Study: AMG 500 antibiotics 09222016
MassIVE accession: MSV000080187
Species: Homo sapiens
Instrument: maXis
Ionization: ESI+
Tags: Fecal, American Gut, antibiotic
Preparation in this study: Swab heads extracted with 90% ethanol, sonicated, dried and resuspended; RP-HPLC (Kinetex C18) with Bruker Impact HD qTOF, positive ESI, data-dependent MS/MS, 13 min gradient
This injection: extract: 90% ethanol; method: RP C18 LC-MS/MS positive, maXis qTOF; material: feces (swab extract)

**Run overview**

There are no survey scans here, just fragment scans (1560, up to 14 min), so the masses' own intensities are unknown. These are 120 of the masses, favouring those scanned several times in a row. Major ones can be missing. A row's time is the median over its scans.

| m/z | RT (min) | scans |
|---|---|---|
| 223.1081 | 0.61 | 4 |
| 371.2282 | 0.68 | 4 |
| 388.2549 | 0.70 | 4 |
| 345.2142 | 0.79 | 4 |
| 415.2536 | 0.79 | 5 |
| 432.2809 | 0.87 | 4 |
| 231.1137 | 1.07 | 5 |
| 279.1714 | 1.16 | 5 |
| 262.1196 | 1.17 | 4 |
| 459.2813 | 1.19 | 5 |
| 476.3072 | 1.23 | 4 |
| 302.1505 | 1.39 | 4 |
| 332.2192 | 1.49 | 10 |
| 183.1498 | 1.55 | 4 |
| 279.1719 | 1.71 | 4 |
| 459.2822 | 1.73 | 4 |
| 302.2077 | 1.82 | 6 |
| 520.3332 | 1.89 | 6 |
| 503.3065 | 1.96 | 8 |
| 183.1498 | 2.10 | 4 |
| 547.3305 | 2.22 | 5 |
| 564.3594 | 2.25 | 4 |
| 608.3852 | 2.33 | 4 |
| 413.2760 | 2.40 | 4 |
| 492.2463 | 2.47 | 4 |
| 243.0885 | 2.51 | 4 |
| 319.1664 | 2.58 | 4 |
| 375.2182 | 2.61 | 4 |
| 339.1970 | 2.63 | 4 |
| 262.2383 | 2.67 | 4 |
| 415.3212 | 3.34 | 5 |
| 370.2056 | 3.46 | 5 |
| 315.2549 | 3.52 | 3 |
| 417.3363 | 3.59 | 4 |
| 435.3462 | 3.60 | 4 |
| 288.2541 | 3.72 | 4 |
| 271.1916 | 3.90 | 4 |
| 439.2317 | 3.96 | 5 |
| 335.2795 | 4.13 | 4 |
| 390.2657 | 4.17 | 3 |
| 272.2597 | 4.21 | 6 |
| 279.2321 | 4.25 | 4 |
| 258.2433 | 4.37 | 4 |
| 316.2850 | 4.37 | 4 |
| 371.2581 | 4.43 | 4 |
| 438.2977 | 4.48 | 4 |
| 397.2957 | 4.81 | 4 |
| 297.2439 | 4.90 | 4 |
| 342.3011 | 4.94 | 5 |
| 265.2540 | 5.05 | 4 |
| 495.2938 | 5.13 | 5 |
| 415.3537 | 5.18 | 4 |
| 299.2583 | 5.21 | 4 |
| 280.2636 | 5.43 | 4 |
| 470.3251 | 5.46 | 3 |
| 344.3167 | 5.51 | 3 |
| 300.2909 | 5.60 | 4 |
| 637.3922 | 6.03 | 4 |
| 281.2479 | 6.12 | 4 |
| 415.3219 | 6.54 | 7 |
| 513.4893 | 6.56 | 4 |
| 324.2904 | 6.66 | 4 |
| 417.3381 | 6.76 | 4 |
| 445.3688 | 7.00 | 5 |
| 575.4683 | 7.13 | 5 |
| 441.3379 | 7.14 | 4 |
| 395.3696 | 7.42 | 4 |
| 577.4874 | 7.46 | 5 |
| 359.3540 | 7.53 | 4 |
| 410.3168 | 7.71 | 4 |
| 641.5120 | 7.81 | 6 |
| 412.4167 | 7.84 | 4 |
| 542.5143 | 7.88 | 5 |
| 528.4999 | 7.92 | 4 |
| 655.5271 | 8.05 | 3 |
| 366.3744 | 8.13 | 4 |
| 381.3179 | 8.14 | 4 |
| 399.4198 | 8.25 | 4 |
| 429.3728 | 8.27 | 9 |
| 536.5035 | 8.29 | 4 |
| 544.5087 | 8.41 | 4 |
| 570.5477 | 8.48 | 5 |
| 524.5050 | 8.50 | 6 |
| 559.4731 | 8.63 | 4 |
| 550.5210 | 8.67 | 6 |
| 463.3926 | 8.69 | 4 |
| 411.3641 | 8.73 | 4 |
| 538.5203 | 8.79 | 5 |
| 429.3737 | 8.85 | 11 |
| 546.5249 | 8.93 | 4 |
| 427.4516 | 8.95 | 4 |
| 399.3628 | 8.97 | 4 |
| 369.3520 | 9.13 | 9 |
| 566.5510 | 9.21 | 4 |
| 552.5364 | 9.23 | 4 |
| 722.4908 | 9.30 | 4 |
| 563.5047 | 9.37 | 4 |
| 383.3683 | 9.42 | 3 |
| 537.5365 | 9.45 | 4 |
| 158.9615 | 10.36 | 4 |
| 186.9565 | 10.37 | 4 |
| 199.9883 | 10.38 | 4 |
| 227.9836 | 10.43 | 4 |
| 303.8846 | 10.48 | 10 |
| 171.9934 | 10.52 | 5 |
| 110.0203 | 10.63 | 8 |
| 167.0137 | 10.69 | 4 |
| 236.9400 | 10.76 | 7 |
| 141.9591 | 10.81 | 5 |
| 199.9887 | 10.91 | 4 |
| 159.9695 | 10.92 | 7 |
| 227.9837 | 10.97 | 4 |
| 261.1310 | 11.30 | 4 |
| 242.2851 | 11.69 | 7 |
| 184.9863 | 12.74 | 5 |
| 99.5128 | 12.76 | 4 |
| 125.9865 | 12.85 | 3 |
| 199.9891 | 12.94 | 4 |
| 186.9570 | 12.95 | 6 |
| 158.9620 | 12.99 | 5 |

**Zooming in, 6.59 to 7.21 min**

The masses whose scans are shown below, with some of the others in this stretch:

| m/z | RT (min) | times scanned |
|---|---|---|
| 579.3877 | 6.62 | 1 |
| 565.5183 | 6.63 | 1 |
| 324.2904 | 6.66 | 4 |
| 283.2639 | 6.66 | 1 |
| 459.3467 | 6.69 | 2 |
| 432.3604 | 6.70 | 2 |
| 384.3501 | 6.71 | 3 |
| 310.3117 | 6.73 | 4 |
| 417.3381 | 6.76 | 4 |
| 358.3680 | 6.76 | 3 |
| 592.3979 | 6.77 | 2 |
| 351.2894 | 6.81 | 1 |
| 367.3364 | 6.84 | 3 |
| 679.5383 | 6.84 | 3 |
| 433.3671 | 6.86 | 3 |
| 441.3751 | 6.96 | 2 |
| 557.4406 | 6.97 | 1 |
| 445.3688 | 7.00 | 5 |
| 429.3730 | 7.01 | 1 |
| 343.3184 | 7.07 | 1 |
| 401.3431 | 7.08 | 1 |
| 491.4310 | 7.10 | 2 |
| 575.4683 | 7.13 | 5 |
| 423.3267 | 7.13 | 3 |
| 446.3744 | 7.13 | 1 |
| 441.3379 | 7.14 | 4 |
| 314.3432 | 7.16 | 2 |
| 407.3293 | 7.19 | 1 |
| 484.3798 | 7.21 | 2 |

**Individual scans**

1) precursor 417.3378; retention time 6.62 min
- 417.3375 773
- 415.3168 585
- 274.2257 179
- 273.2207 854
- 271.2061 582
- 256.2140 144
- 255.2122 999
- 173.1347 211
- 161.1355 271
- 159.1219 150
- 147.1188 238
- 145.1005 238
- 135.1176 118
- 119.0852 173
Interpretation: Tentatively Tigogenin, CC1CCC2(OC1)OC1CC3C4CCC5CC(O)CCC5(C)C4CCC3(C)C1C2C or a related isomer (C27H44O3, [M+H]+). Confidence 0.56.
Annotated peaks: 119.0852 C9H11+ | 135.1176 C10H15+ | 145.1005 C11H13+ | 255.2122 C19H27+ (loss of C8H18O3) | 271.2061 C19H27O+ (loss of C8H18O2) | 273.2207 C19H29O+ (loss of C8H16O2) | 417.3375 precursor
Structure candidates for C27H44O3 [M+H]+, most likely first: 0.05 Tigogenin, CC1CCC2(OC1)OC1CC3C4CCC5CC(O)CCC5(C)C4CCC3(C)C1C2C | 0.05 CC1=C(CCC(C)CO)OC2CC3C4CCC5CC(O)CCC5(C)C4CCC3(C)C12 | 0.05 CC1CCC2(OC1)OC1CC3C4CCC5CCC(O)CC5(C)C4CCC3(C)C1C2C | 0.03 CC1COC(C2OC3CC4C5CCC6CC(O)CCC6(C)C5CCC4(C)C3C2C)C1 | 0.03 CC1CCC2(OC1)OC1CC3C4CCC5CCCCC5(C)C4CC(O)C3(C)C1C2C | 0.79 something else

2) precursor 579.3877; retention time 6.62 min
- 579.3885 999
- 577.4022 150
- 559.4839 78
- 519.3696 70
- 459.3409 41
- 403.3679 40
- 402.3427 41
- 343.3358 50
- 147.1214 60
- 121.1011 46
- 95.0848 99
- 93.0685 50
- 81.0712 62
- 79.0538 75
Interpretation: Precursor loses C2H4O2 to 519.3696. Low-mass fragments fit 121.1011 C9H13+, 81.0712 C6H9+.

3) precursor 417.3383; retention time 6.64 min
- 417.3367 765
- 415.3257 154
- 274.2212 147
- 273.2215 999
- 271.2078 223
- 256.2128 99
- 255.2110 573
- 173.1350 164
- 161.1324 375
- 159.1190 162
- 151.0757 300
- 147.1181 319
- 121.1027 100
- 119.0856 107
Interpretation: Formula C27H44O3, ion [M+H]+. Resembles Tigogenin (CC1CCC2(OC1)OC1CC3C4CCC5CC(O)CCC5(C)C4CCC3(C)C1C2C) but not peak for peak; possibly an isomer. (Prenol lipids).
Annotated peaks: 147.1181 C11H15+ | 161.1324 C12H17+ | 255.2110 C19H27+ (loss of C8H18O3) | 273.2215 C19H29O+ (loss of C8H16O2) | 417.3367 precursor

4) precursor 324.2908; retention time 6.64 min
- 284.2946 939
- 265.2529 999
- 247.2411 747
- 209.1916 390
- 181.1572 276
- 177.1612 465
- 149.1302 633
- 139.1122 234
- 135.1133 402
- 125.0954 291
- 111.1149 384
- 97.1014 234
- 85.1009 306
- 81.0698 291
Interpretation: The ion is C20H38NO2+. Confidence 0.96.
Annotated peaks: 81.0698 C6H9+ | 85.1009 C6H13+ | 97.1014 C7H13+ | 125.0954 C8H13O+ (loss of C12H25NO) | 139.1122 C9H15O+ (loss of C11H23NO) | 209.1916 C14H25O+ (loss of C6H13NO) | 247.2411 C18H31+ (loss of C2H7NO2) | 265.2529 C18H33O+ (loss of C2H5NO)

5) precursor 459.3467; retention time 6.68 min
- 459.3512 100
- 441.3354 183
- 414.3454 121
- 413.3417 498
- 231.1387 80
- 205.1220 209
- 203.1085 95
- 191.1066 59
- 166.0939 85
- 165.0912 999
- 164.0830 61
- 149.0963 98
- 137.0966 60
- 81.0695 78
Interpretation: The ion is C29H47O4+. Confidence 1.00. Class: Prenol lipids.
Annotated peaks: 81.0695 C6H9+ | 137.0966 C9H13O+ | 149.0963 C10H13O+ | 165.0912 C10H13O2+ | 191.1066 C12H15O2+ | 203.1085 C13H15O2+ | 205.1220 C13H17O2+ | 231.1387 C15H19O2+ | 413.3417 C28H45O2+ (loss of CH2O2) | 441.3354 C29H45O3+ (loss of H2O) | 459.3512 precursor

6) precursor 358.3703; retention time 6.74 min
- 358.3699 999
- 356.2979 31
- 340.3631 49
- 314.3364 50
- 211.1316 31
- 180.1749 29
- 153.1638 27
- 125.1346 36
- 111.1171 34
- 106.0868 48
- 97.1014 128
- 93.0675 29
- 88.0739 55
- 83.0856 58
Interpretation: Tentative composition C22H48NO2+. A better scan would help confirm this.

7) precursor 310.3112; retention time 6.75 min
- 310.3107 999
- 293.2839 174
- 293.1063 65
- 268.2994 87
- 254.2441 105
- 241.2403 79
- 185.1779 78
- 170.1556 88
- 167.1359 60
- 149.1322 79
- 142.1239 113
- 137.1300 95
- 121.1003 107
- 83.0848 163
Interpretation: Ion C20H40NO+, likely [M+H]+ of C20H39NO; structure open.

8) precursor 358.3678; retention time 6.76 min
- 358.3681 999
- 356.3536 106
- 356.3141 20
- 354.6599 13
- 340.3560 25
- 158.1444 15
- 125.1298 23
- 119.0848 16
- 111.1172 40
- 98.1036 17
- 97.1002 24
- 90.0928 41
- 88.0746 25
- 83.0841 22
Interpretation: Tentative composition C22H48NO2+.

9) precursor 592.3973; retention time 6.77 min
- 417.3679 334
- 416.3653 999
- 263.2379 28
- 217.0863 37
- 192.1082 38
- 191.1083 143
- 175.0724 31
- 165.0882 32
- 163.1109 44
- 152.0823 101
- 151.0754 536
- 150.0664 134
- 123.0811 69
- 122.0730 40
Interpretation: Formula candidates: C32H54N3O7+, score 0.13. Precursor loses C6H8O6 to 416.3653.

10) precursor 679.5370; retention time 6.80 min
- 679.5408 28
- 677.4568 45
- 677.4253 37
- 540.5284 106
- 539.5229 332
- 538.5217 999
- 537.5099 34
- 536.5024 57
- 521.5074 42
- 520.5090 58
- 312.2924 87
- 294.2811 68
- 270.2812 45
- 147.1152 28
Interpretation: Ion C36H76N2O7P+, likely [M+H]+ of C36H75N2O7P; structure open. Confidence 0.94. Class: Organic phosphoric acids and derivatives.
Annotated peaks: 270.2812 C17H36NO+ | 294.2811 C19H36NO+ | 312.2924 C19H38NO2+ | 520.5090 C34H66NO2+ | 521.5074 C33H65N2O2+ | 536.5024 C34H66NO3+ | 538.5217 C34H68NO3+ (loss of C2H8NO4P) | 679.5408 precursor

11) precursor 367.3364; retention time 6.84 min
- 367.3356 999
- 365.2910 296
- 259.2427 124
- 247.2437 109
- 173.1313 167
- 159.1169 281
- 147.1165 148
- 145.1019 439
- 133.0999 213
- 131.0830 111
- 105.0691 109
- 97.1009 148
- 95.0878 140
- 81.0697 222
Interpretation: The ion is C27H43+. Confidence 0.99. Class: Steroids and steroid derivatives.
Annotated peaks: 81.0697 C6H9+ | 97.1009 C7H13+ | 105.0691 C8H9+ | 145.1019 C11H13+ | 147.1165 C11H15+ | 159.1169 C12H15+ | 173.1313 C13H17+ (loss of C14H26) | 247.2437 C18H31+ (loss of C9H12) | 259.2427 C19H31+ (loss of C8H12) | 367.3356 precursor

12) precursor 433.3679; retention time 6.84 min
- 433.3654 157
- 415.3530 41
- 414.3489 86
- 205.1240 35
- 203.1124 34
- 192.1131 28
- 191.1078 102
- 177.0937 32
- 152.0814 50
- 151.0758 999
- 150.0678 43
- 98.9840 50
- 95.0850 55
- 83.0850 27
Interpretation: Ion C28H49O3+, likely [M+H]+ of C28H48O3; structure open. Confidence 0.92. Class: Prenol lipids.
Annotated peaks: 95.0850 C7H11+ | 151.0758 C9H11O2+ | 191.1078 C12H15O2+ | 433.3654 precursor

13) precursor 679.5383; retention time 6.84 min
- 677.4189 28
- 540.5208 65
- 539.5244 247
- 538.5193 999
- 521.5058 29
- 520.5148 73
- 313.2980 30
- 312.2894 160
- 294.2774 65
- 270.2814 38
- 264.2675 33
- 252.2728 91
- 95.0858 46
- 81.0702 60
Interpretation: Ion C36H76N2O7P+, likely [M+H]+ of C36H75N2O7P; structure open. Confidence 0.93. Class: Organic phosphoric acids and derivatives.
Annotated peaks: 81.0702 C6H9+ | 95.0858 C7H11+ | 294.2774 C19H36NO+ | 312.2894 C19H38NO2+ | 538.5193 C34H68NO3+ (loss of C2H8NO4P)

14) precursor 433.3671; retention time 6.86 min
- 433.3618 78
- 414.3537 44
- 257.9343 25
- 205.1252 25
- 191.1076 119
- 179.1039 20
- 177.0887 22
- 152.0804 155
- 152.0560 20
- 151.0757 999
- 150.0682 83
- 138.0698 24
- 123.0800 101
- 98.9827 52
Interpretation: Ion C28H49O3+, likely [M+H]+ of C28H48O3; structure open. Confidence 0.93. Class: Prenol lipids.
Annotated peaks: 123.0800 C8H11O+ | 151.0757 C9H11O2+ | 191.1076 C12H15O2+

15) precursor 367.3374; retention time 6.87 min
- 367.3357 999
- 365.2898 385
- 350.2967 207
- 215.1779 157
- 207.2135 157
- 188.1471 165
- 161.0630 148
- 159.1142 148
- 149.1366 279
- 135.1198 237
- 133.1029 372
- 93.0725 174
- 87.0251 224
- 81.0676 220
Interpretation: The ion is C27H43+. A better scan would help confirm this. Some main peaks are unassigned, so the spectrum may be mixed.

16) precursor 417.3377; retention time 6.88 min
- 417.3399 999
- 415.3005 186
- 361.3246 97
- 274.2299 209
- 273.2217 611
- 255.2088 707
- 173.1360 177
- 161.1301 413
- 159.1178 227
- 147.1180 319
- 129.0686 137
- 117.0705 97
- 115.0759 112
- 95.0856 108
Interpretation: Tentative composition C27H45O3+. A better scan would help confirm this.

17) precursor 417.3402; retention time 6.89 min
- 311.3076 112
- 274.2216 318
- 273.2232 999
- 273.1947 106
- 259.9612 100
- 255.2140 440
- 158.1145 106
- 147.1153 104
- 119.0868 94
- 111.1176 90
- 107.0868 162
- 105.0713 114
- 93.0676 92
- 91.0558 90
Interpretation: Low-mass fragments fit 119.0868 C9H11+, 111.1176 C8H15+, 107.0868 C8H11+, 105.0713 C8H9+.

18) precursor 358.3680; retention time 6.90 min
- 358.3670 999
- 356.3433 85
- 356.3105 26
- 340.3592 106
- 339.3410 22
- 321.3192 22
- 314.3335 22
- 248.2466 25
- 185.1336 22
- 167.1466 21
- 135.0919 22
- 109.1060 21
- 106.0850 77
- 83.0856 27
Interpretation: The ion is C22H48NO2+.

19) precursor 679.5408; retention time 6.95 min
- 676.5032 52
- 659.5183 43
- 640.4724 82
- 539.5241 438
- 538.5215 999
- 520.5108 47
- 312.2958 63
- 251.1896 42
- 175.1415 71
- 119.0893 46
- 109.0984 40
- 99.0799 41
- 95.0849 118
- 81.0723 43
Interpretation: Tentative composition C36H76N2O7P+. Confidence 0.58.
Annotated peaks: 95.0849 C7H11+ | 99.0799 C6H11O+ | 520.5108 C34H66NO2+ | 538.5215 C34H68NO3+ (loss of C2H8NO4P)

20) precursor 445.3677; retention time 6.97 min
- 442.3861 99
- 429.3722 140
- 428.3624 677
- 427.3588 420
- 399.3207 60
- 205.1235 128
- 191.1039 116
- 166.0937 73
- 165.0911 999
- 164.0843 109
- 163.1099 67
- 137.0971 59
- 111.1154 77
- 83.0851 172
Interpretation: The ion is C29H49O3+. Confidence 1.00. Class: Prenol lipids.
Annotated peaks: 83.0851 C6H11+ | 137.0971 C9H13O+ | 165.0911 C10H13O2+ | 205.1235 C13H17O2+ | 427.3588 C29H47O2+ (loss of H2O)

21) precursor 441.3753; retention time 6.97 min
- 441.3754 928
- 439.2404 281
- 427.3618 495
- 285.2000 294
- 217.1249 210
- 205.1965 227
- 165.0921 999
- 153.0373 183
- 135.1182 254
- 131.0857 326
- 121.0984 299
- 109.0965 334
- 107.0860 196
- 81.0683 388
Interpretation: Tentative composition C30H49O2+. A better scan would help confirm this. Some main peaks are unassigned, so the spectrum may be mixed.

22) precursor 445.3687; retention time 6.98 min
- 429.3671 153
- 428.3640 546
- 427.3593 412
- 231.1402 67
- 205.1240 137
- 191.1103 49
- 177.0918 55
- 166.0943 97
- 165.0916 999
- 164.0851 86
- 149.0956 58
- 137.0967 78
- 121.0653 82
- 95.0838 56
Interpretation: The ion is C29H49O3+. Confidence 1.00. Class: Prenol lipids.
Annotated peaks: 121.0653 C8H9O+ | 137.0967 C9H13O+ | 149.0956 C10H13O+ | 165.0916 C10H13O2+ | 177.0918 C11H13O2+ | 205.1240 C13H17O2+ | 427.3593 C29H47O2+ (loss of H2O)

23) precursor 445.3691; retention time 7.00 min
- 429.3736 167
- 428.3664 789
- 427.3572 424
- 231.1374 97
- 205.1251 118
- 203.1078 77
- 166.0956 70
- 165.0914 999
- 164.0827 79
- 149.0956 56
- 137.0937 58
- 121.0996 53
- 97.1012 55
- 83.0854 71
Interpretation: The ion is C29H49O3+. Confidence 1.00. Class: Prenol lipids.
Annotated peaks: 83.0854 C6H11+ | 97.1012 C7H13+ | 149.0956 C10H13O+ | 165.0914 C10H13O2+ | 203.1078 C13H15O2+ | 231.1374 C15H19O2+ | 427.3572 C29H47O2+ (loss of H2O)

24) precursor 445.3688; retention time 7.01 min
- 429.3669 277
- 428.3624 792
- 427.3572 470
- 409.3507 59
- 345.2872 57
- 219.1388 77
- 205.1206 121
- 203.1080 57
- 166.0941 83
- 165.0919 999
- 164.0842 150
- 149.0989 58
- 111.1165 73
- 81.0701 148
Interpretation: The ion is C29H49O3+. Confidence 1.00. Class: Prenol lipids.
Annotated peaks: 81.0701 C6H9+ | 111.1165 C8H15+ | 165.0919 C10H13O2+ | 203.1080 C13H15O2+ | 219.1388 C14H19O2+ | 427.3572 C29H47O2+ (loss of H2O)

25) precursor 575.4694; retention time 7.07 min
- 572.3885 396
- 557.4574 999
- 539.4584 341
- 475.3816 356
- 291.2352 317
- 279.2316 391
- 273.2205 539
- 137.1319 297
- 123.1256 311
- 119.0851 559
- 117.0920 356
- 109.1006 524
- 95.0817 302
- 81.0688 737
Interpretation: Tentative composition C36H63O5+.

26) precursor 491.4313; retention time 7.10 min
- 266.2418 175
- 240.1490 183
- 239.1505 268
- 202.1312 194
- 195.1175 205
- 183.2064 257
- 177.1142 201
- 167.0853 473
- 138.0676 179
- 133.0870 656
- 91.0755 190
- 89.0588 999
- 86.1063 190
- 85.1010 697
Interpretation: Ion C28H59O6+, likely [M+H]+ of C28H58O6; structure open. Confidence 0.80. Class: Organooxygen compounds.
Annotated peaks: 85.1010 C6H13+ | 91.0755 C4H11O2+ | 239.1505 C10H23O6+
Structure candidates for C28H58O6 [M+H]+, most likely first: 0.39 2-[2-[2-[2-(2-octadecoxyethoxy)ethoxy]ethoxy]ethoxy]ethanol, CCCCCCCCCCCCCCCCCCOCCOCCOCCOCCOCCO | 0.06 CCCCCCCCCCCCCCCCCCOCC(COCCOCCOCCO)OC | 0.03 CCCCCCCCCC(CCCCCCC)COCCOCCOCCOCCOCCO | 0.03 CCCCCCCCCCCCOCCOCCOCCOCCOCCOCCCCCC | 0.03 CCCCCCCCCCOCCOCCOCCOCCOCCOCCCCCCCC | 0.46 something else

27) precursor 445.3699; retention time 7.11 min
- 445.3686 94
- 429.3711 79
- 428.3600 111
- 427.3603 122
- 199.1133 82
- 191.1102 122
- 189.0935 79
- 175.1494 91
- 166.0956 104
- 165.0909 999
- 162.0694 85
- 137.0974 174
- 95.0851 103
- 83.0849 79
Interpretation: Tentative composition C29H49O3+. Confidence 0.79. Class: Prenol lipids.
Annotated peaks: 83.0849 C6H11+ | 95.0851 C7H11+ | 137.0974 C9H13O+ | 165.0909 C10H13O2+ | 175.1494 C13H19+ | 199.1133 C14H15O+ | 427.3603 C29H47O2+ (loss of H2O) | 445.3686 precursor

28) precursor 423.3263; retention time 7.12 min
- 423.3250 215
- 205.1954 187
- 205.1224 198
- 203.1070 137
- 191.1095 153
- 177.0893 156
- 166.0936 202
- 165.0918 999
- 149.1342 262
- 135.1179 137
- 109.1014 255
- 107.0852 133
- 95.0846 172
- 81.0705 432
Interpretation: The ion is C29H43O2+. Confidence 1.00. Class: Prenol lipids.
Annotated peaks: 81.0705 C6H9+ | 95.0846 C7H11+ | 107.0852 C8H11+ | 109.1014 C8H13+ | 135.1179 C10H15+ | 165.0918 C10H13O2+ | 203.1070 C13H15O2+ | 205.1224 C13H17O2+ | 205.1954 C15H25+ | 423.3250 precursor

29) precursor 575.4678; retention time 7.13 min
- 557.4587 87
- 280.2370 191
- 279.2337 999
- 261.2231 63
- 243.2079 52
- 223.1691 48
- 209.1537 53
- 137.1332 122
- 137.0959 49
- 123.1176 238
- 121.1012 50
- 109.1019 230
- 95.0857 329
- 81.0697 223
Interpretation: Tentative composition C36H63O5+. Confidence 0.52.
Annotated peaks: 81.0697 C6H9+ | 95.0857 C7H11+ | 109.1019 C8H13+ | 121.1012 C9H13+ | 123.1176 C9H15+ | 137.0959 C9H13O+ | 137.1332 C10H17+ | 209.1537 C13H21O2+ | 223.1691 C14H23O2+ | 261.2231 C18H29O+ | 279.2337 C18H31O2+ | 557.4587 C36H61O4+ (loss of H2O)

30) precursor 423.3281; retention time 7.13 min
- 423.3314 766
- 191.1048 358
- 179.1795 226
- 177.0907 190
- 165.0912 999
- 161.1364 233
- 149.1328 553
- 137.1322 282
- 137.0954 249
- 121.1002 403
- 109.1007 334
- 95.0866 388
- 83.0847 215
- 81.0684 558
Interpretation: Low-mass fragments fit 149.1328 C11H17+, 95.0866 C7H11+, 83.0847 C6H11+.

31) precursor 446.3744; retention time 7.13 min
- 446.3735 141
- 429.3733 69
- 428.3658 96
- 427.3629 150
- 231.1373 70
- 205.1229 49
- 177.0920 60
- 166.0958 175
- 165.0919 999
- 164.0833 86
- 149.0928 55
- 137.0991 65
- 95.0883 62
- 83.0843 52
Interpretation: Formula candidates: C27H48N3O2+, score 0.56. The first would be C27H47N3O2 as [M+H]+. If C27H48N3O2+: fragment formulas: 428.3658 C27H46N3O+, 231.1373 C15H19O2+, 205.1229 C13H17O2+, 177.0920 C11H13O2+, 165.0919 C10H13O2+.

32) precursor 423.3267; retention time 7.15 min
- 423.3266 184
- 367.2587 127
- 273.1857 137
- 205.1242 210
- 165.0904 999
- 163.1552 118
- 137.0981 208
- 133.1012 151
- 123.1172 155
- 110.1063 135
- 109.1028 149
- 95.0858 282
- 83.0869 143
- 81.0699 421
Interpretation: Tentative composition C29H43O2+. Confidence 0.87.
Annotated peaks: 81.0699 C6H9+ | 83.0869 C6H11+ | 95.0858 C7H11+ | 123.1172 C9H15+ | 133.1012 C10H13+ | 165.0904 C10H13O2+ | 273.1857 C18H25O2+ (loss of C11H18) | 423.3266 precursor

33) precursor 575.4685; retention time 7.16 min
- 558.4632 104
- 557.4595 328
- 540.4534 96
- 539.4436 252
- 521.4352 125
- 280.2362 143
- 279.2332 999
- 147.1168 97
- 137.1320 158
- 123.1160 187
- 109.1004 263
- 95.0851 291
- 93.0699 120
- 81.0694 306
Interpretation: Tentative composition C36H63O5+. Confidence 0.52.
Annotated peaks: 81.0694 C6H9+ | 93.0699 C7H9+ | 95.0851 C7H11+ | 109.1004 C8H13+ | 123.1160 C9H15+ | 137.1320 C10H17+ | 147.1168 C11H15+ | 279.2332 C18H31O2+ | 521.4352 C36H57O2+ (loss of 3 H2O) | 539.4436 C36H59O3+ (loss of 2 H2O) | 557.4595 C36H61O4+ (loss of H2O)

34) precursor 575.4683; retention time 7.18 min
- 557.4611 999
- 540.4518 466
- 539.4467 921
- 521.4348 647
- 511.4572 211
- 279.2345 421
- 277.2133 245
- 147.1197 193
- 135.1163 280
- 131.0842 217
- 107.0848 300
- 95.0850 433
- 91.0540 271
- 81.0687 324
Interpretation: Tentative composition C36H63O5+. Confidence 0.89.
Annotated peaks: 81.0687 C6H9+ | 91.0540 C7H7+ | 95.0850 C7H11+ | 107.0848 C8H11+ | 135.1163 C10H15+ | 521.4348 C36H57O2+ (loss of 3 H2O) | 539.4467 C36H59O3+ (loss of 2 H2O) | 557.4611 C36H61O4+ (loss of H2O)

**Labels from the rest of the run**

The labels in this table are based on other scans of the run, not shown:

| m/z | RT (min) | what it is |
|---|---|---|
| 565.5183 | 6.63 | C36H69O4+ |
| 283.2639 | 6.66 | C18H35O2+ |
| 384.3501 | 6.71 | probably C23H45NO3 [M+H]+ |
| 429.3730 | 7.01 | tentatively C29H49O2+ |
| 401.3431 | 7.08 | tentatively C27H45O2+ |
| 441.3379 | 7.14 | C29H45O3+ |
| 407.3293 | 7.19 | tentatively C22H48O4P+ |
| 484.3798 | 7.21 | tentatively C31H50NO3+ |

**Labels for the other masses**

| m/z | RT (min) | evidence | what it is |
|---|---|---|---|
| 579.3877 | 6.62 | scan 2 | unlabelled |
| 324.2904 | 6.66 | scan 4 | C20H38NO2+ |
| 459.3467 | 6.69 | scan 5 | C29H47O4+ |
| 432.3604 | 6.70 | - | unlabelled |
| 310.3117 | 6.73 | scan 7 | probably C20H39NO [M+H]+ |
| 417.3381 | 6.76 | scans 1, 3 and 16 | tentatively Tigogenin or an isomer, C27H44O3 [M+H]+ |
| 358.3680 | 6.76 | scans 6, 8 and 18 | tentatively C22H48NO2+ |
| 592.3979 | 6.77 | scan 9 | unlabelled |
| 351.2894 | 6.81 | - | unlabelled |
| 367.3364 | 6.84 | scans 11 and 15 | C27H43+ |
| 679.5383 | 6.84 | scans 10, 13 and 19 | probably C36H75N2O7P [M+H]+ |
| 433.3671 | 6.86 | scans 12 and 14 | probably C28H48O3 [M+H]+ |
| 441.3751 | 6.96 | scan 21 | tentatively C30H49O2+ (the spectrum may be mixed) |
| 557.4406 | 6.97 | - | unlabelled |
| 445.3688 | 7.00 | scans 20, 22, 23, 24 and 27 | C29H49O3+ |
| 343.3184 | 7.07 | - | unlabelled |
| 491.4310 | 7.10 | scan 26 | probably C28H58O6 [M+H]+ |
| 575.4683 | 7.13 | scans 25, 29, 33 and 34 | tentatively C36H63O5+ |
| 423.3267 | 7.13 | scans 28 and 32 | C29H43O2+ |
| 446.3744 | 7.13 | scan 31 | unlabelled |
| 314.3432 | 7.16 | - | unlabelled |